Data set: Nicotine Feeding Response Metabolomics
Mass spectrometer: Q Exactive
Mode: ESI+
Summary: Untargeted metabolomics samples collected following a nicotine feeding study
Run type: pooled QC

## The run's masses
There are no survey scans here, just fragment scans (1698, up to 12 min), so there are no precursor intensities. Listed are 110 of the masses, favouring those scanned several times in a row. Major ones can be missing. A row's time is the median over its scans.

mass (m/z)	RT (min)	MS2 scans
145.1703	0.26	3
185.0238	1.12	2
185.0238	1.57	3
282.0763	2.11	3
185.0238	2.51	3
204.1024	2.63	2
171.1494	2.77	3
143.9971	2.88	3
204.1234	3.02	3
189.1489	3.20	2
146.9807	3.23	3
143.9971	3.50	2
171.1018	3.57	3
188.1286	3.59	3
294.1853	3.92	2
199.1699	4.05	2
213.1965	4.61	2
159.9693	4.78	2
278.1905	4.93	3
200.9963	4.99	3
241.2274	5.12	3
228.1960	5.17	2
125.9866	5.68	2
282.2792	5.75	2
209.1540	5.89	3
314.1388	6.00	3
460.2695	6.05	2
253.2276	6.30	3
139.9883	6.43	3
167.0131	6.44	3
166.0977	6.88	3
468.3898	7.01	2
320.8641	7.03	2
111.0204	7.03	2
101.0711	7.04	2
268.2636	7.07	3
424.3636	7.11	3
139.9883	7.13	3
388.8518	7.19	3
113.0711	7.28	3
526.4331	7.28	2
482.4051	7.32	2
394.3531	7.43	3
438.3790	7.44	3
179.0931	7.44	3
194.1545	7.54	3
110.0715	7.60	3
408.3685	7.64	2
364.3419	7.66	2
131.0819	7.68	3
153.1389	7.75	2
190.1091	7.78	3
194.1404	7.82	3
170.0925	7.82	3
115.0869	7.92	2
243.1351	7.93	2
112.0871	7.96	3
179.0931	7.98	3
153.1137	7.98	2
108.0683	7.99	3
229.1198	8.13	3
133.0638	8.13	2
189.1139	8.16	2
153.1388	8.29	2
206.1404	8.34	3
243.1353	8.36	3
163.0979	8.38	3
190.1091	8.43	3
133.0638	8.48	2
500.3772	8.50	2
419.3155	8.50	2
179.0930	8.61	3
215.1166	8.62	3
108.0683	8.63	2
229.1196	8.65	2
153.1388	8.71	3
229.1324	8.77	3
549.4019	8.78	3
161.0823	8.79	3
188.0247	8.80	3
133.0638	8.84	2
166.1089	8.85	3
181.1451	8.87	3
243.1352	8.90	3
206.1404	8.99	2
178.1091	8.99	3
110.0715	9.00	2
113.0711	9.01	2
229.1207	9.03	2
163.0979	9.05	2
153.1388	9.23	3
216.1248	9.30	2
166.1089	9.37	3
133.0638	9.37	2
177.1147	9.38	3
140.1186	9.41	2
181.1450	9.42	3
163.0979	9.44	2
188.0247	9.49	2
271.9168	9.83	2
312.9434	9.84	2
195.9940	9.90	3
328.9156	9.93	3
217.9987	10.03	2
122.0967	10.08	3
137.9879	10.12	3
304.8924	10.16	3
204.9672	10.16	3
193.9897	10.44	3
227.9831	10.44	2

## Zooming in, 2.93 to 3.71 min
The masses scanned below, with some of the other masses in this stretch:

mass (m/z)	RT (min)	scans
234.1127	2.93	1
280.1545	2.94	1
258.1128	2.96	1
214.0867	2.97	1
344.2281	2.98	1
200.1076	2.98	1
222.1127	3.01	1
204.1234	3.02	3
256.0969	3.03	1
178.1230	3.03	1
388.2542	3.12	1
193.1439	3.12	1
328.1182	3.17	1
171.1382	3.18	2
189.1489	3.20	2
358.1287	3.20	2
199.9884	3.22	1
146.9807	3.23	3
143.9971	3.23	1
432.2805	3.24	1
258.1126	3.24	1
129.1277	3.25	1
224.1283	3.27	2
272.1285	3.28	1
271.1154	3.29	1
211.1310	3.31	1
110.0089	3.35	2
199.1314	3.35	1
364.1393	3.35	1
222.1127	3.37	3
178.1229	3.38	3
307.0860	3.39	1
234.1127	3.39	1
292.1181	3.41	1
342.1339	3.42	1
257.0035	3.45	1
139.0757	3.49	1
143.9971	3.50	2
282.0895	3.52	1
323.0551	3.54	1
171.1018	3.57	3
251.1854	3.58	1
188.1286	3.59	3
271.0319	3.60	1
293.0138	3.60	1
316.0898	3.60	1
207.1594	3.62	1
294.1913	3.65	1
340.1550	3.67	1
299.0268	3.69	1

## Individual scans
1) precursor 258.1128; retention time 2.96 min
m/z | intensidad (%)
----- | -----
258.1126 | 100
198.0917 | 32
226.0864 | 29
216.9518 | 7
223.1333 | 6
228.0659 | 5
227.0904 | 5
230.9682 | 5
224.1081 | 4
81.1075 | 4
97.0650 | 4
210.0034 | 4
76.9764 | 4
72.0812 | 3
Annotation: Ion formula C15H16NO3+; adduct and structure open.
Fragment ions: 72.0812: C4H10N+ (C11H6O3 lost); 97.0650: C6H9O+ (C9H7NO2 lost); 198.0917: C13H12NO+ (C2H4O2 lost); 226.0864: C14H12NO2+ (CH4O lost); 228.0659: C13H10NO3+ (C2H6 lost); 258.1126: precursor

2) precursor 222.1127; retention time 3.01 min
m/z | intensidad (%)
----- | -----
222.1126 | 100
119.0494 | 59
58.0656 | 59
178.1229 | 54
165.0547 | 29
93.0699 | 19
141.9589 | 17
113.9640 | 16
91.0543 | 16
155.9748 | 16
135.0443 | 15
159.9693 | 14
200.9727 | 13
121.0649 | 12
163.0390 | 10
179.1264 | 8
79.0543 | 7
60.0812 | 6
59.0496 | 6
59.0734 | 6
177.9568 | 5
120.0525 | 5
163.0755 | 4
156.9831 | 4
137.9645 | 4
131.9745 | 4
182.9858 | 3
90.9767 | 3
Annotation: Ion formula C12H16NO3+; adduct and structure open.
Fragment ions: 58.0656: C3H8N+ (C9H8O3 lost); 59.0496: C3H7O+ (C9H9NO2 lost); 60.0812: C3H10N+ (C9H6O3 lost); 79.0543: C6H7+ (C6H9NO3 lost); 91.0543: C7H7+ (C5H9NO3 lost); 93.0699: C7H9+ (C5H7NO3 lost); 119.0494: C8H7O+ (C4H9NO2 lost); 121.0649: C8H9O+ (C4H7NO2 lost); 135.0443: C8H7O2+ (C4H9NO lost); 163.0390: C9H7O3+ (C3H9N lost); 163.0755: C10H11O2+ (C2H5NO lost); 165.0547: C9H9O3+ (C3H7N lost); 178.1229: C11H16NO+ (CO2 lost); 222.1126: precursor

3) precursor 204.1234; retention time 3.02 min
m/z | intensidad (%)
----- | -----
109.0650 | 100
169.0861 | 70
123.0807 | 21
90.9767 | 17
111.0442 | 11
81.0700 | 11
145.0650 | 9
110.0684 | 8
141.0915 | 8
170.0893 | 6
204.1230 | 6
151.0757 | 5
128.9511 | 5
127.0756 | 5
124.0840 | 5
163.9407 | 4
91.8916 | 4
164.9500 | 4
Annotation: Likely formula C9H14O4 ([M+NH4]+, ion C9H18NO4+). Class: Lactones.
Fragment ions: 81.0700: C6H9+ (C3H9NO4 lost); 109.0650: C7H9O+; 111.0442: C6H7O2+; 123.0807: C8H11O+; 127.0756: C7H11O2+ (C2H7NO2 lost); 141.0915: C8H13O2+ (CH5NO2 lost); 151.0757: C9H11O2+ (2 H2O + NH3 lost); 169.0861: C9H13O3+ (H2O + NH3 lost); 204.1230: precursor
Ranked candidates for C9H14O4 [M+NH4]+: 3-(2,2-dimethyl-5-oxooxolan-3-yl)propanoic acid, CC1(C)OC(=O)CC1CCC(=O)O 0.06; 3-hydroxy-5,5-dimethyl-3-(2-oxopropyl)oxolan-2-one, CC(=O)CC1(O)CC(C)(C)OC1=O 0.04; something else 0.90

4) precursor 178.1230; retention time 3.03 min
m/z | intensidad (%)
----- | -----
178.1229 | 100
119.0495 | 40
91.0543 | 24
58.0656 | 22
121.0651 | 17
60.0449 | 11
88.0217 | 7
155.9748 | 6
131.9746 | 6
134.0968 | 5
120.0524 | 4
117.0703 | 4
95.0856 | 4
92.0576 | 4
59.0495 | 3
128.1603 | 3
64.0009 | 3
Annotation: Ion formula C11H16NO+; adduct and structure open.
Fragment ions: 58.0656: C3H8N+ (C8H8O lost); 59.0495: C3H7O+ (C8H9N lost); 60.0449: C2H6NO+ (C9H10 lost); 91.0543: C7H7+ (C4H9NO lost); 95.0856: C7H11+ (C4H5NO lost); 117.0703: C9H9+ (C2H7NO lost); 119.0495: C8H7O+ (C3H9N lost); 121.0651: C8H9O+ (C3H7N lost); 134.0968: C9H12N+ (C2H4O lost); 178.1229: precursor
Ranked candidates for C11H16NO [M]+: (3-formylphenyl)methyl-trimethylazanium, C[N+](C)(C)Cc1cccc(C=O)c1 0.17; (2-formylphenyl)methyl-trimethylazanium, C[N+](C)(C)Cc1ccccc1C=O 0.17; trimethyl(phenacyl)azanium, C[N+](C)(C)CC(=O)c1ccccc1 0.16; (4-formylphenyl)methyl-trimethylazanium, C[N+](C)(C)Cc1ccc(C=O)cc1 0.04; something else 0.46

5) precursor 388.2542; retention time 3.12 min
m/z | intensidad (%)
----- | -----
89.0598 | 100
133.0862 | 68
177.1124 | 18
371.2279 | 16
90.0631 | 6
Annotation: Likely Octaethylene glycol, OCCOCCOCCOCCOCCOCCOCCOCCO (C16H34O9, [M+NH4]+). Class: Organooxygen compounds.
Fragment ions: 89.0598: C4H9O2+ (piece *CCOCCO); 133.0862: C6H13O3+ (piece *CCOCCOCCO); 177.1124: C8H17O4+ (piece *CCOCCOCCOCCO); 371.2279: C16H35O9+ (NH3 lost)
Ranked candidates for C16H34O9 [M+NH4]+: Octaethylene glycol, OCCOCCOCCOCCOCCOCCOCCOCCO 0.89; something else 0.11

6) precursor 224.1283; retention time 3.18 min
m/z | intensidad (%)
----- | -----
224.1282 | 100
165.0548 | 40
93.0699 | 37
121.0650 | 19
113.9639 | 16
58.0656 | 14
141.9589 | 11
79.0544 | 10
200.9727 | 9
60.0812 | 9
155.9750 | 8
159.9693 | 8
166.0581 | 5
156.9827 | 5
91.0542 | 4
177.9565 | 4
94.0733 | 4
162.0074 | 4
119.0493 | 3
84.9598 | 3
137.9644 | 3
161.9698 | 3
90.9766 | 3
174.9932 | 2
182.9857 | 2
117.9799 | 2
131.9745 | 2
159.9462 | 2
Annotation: Ion formula C12H18NO3+; adduct and structure open.
Fragment ions: 58.0656: C3H8N+ (C9H10O3 lost); 60.0812: C3H10N+ (C9H8O3 lost); 79.0544: C6H7+ (C6H11NO3 lost); 91.0542: C7H7+ (C5H11NO3 lost); 93.0699: C7H9+ (C5H9NO3 lost); 119.0493: C8H7O+ (C4H11NO2 lost); 121.0650: C8H9O+ (C4H9NO2 lost); 165.0548: C9H9O3+ (C3H9N lost); 224.1282: precursor

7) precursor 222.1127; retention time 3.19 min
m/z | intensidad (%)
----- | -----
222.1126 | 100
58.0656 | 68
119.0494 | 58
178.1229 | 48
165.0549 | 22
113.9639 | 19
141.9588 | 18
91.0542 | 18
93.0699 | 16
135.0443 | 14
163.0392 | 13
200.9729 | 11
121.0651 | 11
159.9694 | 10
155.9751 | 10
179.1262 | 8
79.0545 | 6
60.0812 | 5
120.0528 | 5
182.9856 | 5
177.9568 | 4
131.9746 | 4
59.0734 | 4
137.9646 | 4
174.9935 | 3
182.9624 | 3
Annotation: Ion formula C12H16NO3+; adduct and structure open.
Fragment ions: 58.0656: C3H8N+ (C9H8O3 lost); 60.0812: C3H10N+ (C9H6O3 lost); 79.0545: C6H7+ (C6H9NO3 lost); 91.0542: C7H7+ (C5H9NO3 lost); 93.0699: C7H9+ (C5H7NO3 lost); 119.0494: C8H7O+ (C4H9NO2 lost); 121.0651: C8H9O+ (C4H7NO2 lost); 135.0443: C8H7O2+ (C4H9NO lost); 163.0392: C9H7O3+ (C3H9N lost); 165.0549: C9H9O3+ (C3H7N lost); 178.1229: C11H16NO+ (CO2 lost); 222.1126: precursor

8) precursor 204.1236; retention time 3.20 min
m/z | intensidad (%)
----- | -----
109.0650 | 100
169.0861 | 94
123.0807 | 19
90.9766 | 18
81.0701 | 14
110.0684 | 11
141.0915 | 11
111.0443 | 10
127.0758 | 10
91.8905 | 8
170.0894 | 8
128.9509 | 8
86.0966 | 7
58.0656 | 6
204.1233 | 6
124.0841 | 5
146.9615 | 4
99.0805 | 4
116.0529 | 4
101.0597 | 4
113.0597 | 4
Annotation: Likely formula C9H14O4 ([M+NH4]+, ion C9H18NO4+). Class: Lactones.
Fragment ions: 81.0701: C6H9+ (C3H9NO4 lost); 99.0805: C6H11O+ (C3H7NO3 lost); 101.0597: C5H9O2+ (C4H9NO2 lost); 109.0650: C7H9O+; 111.0443: C6H7O2+; 113.0597: C6H9O2+ (C3H9NO2 lost); 123.0807: C8H11O+; 127.0758: C7H11O2+ (C2H7NO2 lost); 141.0915: C8H13O2+ (CH5NO2 lost); 169.0861: C9H13O3+ (H2O + NH3 lost); 204.1233: precursor
Ranked candidates for C9H14O4 [M+NH4]+: 3-(2,2-dimethyl-5-oxooxolan-3-yl)propanoic acid, CC1(C)OC(=O)CC1CCC(=O)O 0.06; 3-hydroxy-5,5-dimethyl-3-(2-oxopropyl)oxolan-2-one, CC(=O)CC1(O)CC(C)(C)OC1=O 0.04; something else 0.90

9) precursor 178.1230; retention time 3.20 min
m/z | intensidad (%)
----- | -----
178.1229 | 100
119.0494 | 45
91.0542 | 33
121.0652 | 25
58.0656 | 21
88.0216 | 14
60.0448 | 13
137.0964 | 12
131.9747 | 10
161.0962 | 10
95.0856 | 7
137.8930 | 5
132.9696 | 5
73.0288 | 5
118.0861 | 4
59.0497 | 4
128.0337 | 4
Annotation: Ion formula C11H16NO+; adduct and structure open.
Fragment ions: 58.0656: C3H8N+ (C8H8O lost); 59.0497: C3H7O+ (C8H9N lost); 60.0448: C2H6NO+ (C9H10 lost); 91.0542: C7H7+ (C4H9NO lost); 95.0856: C7H11+ (C4H5NO lost); 119.0494: C8H7O+ (C3H9N lost); 121.0652: C8H9O+ (C3H7N lost); 137.0964: C9H13O+ (C2H3N lost); 161.0962: C11H13O+ (NH3 lost); 178.1229: precursor
Ranked candidates for C11H16NO [M]+: (2-formylphenyl)methyl-trimethylazanium, C[N+](C)(C)Cc1ccccc1C=O 0.19; [(E)-2-(4-hydroxyphenyl)ethenyl]-trimethylazanium, C[N+](C)(C)C=Cc1ccc(O)cc1 0.09; (3-formylphenyl)methyl-trimethylazanium, C[N+](C)(C)Cc1cccc(C=O)c1 0.05; trimethyl(phenacyl)azanium, C[N+](C)(C)CC(=O)c1ccccc1 0.04; something else 0.63

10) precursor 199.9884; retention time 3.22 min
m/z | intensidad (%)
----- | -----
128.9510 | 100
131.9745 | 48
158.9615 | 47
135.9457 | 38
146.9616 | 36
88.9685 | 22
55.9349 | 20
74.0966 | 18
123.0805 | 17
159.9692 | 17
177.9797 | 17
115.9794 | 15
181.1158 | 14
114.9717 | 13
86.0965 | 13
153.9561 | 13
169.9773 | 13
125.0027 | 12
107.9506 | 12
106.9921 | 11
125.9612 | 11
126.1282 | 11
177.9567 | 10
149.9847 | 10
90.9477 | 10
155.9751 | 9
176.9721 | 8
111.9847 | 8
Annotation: Reads as inorganic or metal-containing ion.

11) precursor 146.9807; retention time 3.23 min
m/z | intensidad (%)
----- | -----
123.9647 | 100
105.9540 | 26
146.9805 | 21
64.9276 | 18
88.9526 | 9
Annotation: Reads as inorganic or metal-containing ion.

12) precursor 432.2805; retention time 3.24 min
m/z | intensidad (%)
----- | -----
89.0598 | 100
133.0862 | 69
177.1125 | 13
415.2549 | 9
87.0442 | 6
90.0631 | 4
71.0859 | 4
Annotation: Likely Nonaethylene glycol, OCCOCCOCCOCCOCCOCCOCCOCCOCCO (C18H38O10, [M+NH4]+). Class: Organooxygen compounds.
Fragment ions: 71.0859: C5H11+; 87.0442: C4H7O2+; 89.0598: C4H9O2+ (piece *CCOCCO); 133.0862: C6H13O3+ (piece *CCOCCOCCO); 177.1125: C8H17O4+ (piece *CCOCCOCCOCCO); 415.2549: C18H39O10+ (NH3 lost)
Ranked candidates for C18H38O10 [M+NH4]+: Nonaethylene glycol, OCCOCCOCCOCCOCCOCCOCCOCCOCCO 0.86; something else 0.14

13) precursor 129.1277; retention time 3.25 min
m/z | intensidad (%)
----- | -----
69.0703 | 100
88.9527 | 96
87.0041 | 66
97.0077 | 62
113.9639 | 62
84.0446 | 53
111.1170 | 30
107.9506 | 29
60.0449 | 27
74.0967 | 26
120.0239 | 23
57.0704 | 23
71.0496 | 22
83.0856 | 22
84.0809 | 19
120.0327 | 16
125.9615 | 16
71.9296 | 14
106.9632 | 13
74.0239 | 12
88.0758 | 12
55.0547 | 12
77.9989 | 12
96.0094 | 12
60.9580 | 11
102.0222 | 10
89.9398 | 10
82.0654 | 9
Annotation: Mass differences fit H2O to 111.1170, C2H6O to 83.0856. Low-mass fragments fit 111.1170 C8H15+, 84.0809 C5H10N+, 83.0856 C6H11+, 74.0967 C4H12N+, 71.0496 C4H7O+, 69.0703 C5H9+, 57.0704 C4H9+, 55.0547 C4H7+. Formula: undetermined. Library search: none.

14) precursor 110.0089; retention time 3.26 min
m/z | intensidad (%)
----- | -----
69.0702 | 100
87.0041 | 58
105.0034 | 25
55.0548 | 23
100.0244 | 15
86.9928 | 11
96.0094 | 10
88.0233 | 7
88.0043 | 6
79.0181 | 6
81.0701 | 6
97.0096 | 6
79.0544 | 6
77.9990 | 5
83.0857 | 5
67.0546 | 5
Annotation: Likely magnesium adduct ion: MgC3H4NO2+. A better scan would help confirm this.

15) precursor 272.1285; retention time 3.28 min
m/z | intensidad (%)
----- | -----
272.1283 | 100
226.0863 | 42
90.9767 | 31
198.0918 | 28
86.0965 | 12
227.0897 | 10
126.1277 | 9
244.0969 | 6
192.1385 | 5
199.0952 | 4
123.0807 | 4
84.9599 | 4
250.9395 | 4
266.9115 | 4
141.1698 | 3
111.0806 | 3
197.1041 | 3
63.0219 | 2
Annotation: Likely formula C16H17NO3 ([M+H]+, ion C16H18NO3+).
Fragment ions: 86.0965: C5H12N+ (C11H6O3 lost); 111.0806: C7H11O+ (C9H7NO2 lost); 123.0807: C8H11O+ (C8H7NO2 lost); 198.0918: C13H12NO+ (C3H6O2 lost); 226.0863: C14H12NO2+ (C2H6O lost); 244.0969: C14H14NO3+ (C2H4 lost); 272.1283: precursor

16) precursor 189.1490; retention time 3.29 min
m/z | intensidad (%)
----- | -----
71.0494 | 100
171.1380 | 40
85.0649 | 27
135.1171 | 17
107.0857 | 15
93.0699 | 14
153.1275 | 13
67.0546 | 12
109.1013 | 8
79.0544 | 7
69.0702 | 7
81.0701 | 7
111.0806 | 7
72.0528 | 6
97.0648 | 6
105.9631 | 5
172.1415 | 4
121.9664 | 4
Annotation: Likely formula C10H20O3 ([M+H]+, ion C10H21O3+).
Fragment ions: 67.0546: C5H7+; 69.0702: C5H9+ (C5H12O3 lost); 71.0494: C4H7O+ (C6H14O2 lost); 79.0544: C6H7+; 81.0701: C6H9+; 85.0649: C5H9O+ (C5H12O2 lost); 93.0699: C7H9+; 97.0648: C6H9O+; 107.0857: C8H11+; 109.1013: C8H13+; 111.0806: C7H11O+; 135.1171: C10H15+ (3 H2O lost); 153.1275: C10H17O+ (2 H2O lost); 171.1380: C10H19O2+ (H2O lost)
Ranked candidates for C10H20O3 [M+H]+: 10-Hydroxydecanoic acid, O=C(O)CCCCCCCCCO 0.06; 2,6-Dimethyl-7-octene-2,3,6-triol, C=CC(C)(O)CCC(O)C(C)(C)O 0.04; something else 0.90

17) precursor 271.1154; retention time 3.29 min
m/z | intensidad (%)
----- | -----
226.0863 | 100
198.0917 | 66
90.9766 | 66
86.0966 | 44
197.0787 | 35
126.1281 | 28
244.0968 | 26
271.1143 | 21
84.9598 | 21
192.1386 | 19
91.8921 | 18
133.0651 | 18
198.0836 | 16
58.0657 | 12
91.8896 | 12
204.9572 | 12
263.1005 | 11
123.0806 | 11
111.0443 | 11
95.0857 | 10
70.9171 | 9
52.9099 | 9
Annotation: Low-mass fragments fit 95.0857 C7H11+, 86.0966 C5H12N+, 58.0657 C3H8N+. Formula: undetermined. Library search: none.

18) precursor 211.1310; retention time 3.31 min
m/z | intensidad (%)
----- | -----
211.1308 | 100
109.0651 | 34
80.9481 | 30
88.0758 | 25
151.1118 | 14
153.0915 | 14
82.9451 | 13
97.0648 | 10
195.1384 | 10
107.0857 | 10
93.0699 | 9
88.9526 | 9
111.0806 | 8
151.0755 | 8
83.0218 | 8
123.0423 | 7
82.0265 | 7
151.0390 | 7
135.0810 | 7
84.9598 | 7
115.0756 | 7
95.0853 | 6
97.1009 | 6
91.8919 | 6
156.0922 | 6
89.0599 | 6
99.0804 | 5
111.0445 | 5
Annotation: Ion formula C10H20NaO3+; adduct and structure open. Another ion of the same compound would help confirm this.

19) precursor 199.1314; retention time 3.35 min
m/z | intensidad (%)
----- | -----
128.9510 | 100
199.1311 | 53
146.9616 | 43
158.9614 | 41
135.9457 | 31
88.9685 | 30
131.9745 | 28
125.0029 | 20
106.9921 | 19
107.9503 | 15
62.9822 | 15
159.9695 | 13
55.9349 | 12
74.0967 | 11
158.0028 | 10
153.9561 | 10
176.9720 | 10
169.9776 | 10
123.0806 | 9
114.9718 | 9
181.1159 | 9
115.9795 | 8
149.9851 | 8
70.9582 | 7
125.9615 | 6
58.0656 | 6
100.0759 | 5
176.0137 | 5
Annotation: Low-mass fragments fit 123.0806 C8H11O+, 74.0967 C4H12N+. Formula: undetermined. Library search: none.

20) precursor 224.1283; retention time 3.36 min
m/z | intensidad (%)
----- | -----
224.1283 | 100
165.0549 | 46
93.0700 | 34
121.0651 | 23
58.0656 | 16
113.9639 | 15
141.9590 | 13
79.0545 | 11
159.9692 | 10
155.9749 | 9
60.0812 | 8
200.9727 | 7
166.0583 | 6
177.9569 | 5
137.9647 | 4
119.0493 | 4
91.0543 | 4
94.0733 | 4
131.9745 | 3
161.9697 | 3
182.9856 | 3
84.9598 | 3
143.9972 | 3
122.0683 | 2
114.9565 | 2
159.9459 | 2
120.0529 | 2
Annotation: Ion formula C12H18NO3+; adduct and structure open.
Fragment ions: 58.0656: C3H8N+ (C9H10O3 lost); 60.0812: C3H10N+ (C9H8O3 lost); 79.0545: C6H7+ (C6H11NO3 lost); 91.0543: C7H7+ (C5H11NO3 lost); 93.0700: C7H9+ (C5H9NO3 lost); 119.0493: C8H7O+ (C4H11NO2 lost); 121.0651: C8H9O+ (C4H9NO2 lost); 165.0549: C9H9O3+ (C3H9N lost); 224.1283: precursor

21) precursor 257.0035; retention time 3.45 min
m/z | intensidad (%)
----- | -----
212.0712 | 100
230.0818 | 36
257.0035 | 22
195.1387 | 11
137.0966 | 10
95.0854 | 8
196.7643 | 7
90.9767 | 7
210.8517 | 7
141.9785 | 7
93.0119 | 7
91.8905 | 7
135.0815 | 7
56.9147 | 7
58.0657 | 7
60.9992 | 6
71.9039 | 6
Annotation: Formula: undetermined. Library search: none.

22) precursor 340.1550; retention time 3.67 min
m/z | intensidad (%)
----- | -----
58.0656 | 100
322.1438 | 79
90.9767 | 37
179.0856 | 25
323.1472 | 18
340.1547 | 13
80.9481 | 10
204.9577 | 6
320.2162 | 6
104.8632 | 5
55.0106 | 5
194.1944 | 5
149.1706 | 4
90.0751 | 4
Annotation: Mass differences fit H2O to 322.1438. Low-mass fragments fit 58.0656 C3H8N+. Formula: undetermined. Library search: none.

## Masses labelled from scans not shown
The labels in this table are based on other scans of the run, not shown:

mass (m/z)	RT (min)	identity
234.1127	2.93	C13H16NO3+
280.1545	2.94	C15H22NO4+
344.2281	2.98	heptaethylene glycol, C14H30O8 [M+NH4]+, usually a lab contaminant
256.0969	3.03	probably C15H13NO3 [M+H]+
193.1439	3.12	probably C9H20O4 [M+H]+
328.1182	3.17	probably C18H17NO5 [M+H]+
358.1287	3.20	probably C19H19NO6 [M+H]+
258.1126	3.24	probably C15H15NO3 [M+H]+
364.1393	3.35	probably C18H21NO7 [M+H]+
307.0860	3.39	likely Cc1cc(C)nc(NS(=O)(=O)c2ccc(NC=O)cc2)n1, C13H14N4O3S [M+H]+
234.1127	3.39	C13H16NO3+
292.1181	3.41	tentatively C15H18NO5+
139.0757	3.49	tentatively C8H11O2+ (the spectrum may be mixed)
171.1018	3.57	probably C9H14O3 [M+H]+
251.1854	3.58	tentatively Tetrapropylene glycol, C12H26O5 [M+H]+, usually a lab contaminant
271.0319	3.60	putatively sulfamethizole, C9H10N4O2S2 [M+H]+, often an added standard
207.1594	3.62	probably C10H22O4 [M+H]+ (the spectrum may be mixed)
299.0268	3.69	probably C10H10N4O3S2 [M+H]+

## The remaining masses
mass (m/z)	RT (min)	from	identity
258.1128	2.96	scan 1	C15H16NO3+
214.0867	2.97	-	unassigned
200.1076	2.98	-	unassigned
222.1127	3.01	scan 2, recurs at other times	C12H16NO3+ (perhaps background, or a peak's tail)
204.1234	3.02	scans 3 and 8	probably C9H14O4 [M+NH4]+
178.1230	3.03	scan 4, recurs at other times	C11H16NO+ (perhaps background, or a peak's tail)
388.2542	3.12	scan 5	likely Octaethylene glycol, C16H34O9 [M+NH4]+, usually a lab contaminant
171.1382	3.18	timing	probably [M+H-H2O]+ of the molecule that gives 189.1489 (C10H20O3)
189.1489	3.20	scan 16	probably C10H20O3 [M+H]+
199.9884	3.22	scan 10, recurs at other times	probably an inorganic or metal-containing ion (perhaps background, or a peak's tail)
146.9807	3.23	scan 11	probably an inorganic or metal-containing ion
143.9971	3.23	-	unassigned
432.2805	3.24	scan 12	likely Nonaethylene glycol, C18H38O10 [M+NH4]+, usually a lab contaminant
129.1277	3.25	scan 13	unassigned
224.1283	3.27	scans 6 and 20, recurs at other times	C12H18NO3+ (perhaps background, or a peak's tail)
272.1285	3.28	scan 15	probably C16H17NO3 [M+H]+
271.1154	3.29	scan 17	unassigned
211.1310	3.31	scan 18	probably C10H20NaO3+
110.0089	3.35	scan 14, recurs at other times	probably a magnesium adduct ion (perhaps background, or a peak's tail)
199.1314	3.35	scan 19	unassigned
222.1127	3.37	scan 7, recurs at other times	C12H16NO3+ (perhaps background, or a peak's tail)
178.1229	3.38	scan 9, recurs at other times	C11H16NO+ (perhaps background, or a peak's tail)
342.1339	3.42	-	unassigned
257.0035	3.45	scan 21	unassigned
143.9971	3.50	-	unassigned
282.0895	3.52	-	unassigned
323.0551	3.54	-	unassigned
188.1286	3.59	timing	probably [M+NH4]+ of the molecule that gives 171.1018 (C9H14O3)
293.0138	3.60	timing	probably [M+Na]+ of the molecule that gives 271.0319 (putatively sulfamethizole), often an added standard
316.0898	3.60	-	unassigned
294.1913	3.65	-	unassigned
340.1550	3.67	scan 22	unassigned

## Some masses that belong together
- At 3.20 min, 2 masses probably come from one molecule, C10H20O3: 189.1489 [M+H]+ and 171.1382 [M+H-H2O]+.
- At 3.57 min, 2 masses probably come from one molecule, C9H14O3: 171.1018 [M+H]+ and 188.1286 [M+NH4]+.
- At 3.60 min, 2 masses probably come from one molecule, putatively sulfamethizole (C9H10N4O2S2), often an added standard: 271.0319 [M+H]+ and 293.0138 [M+Na]+.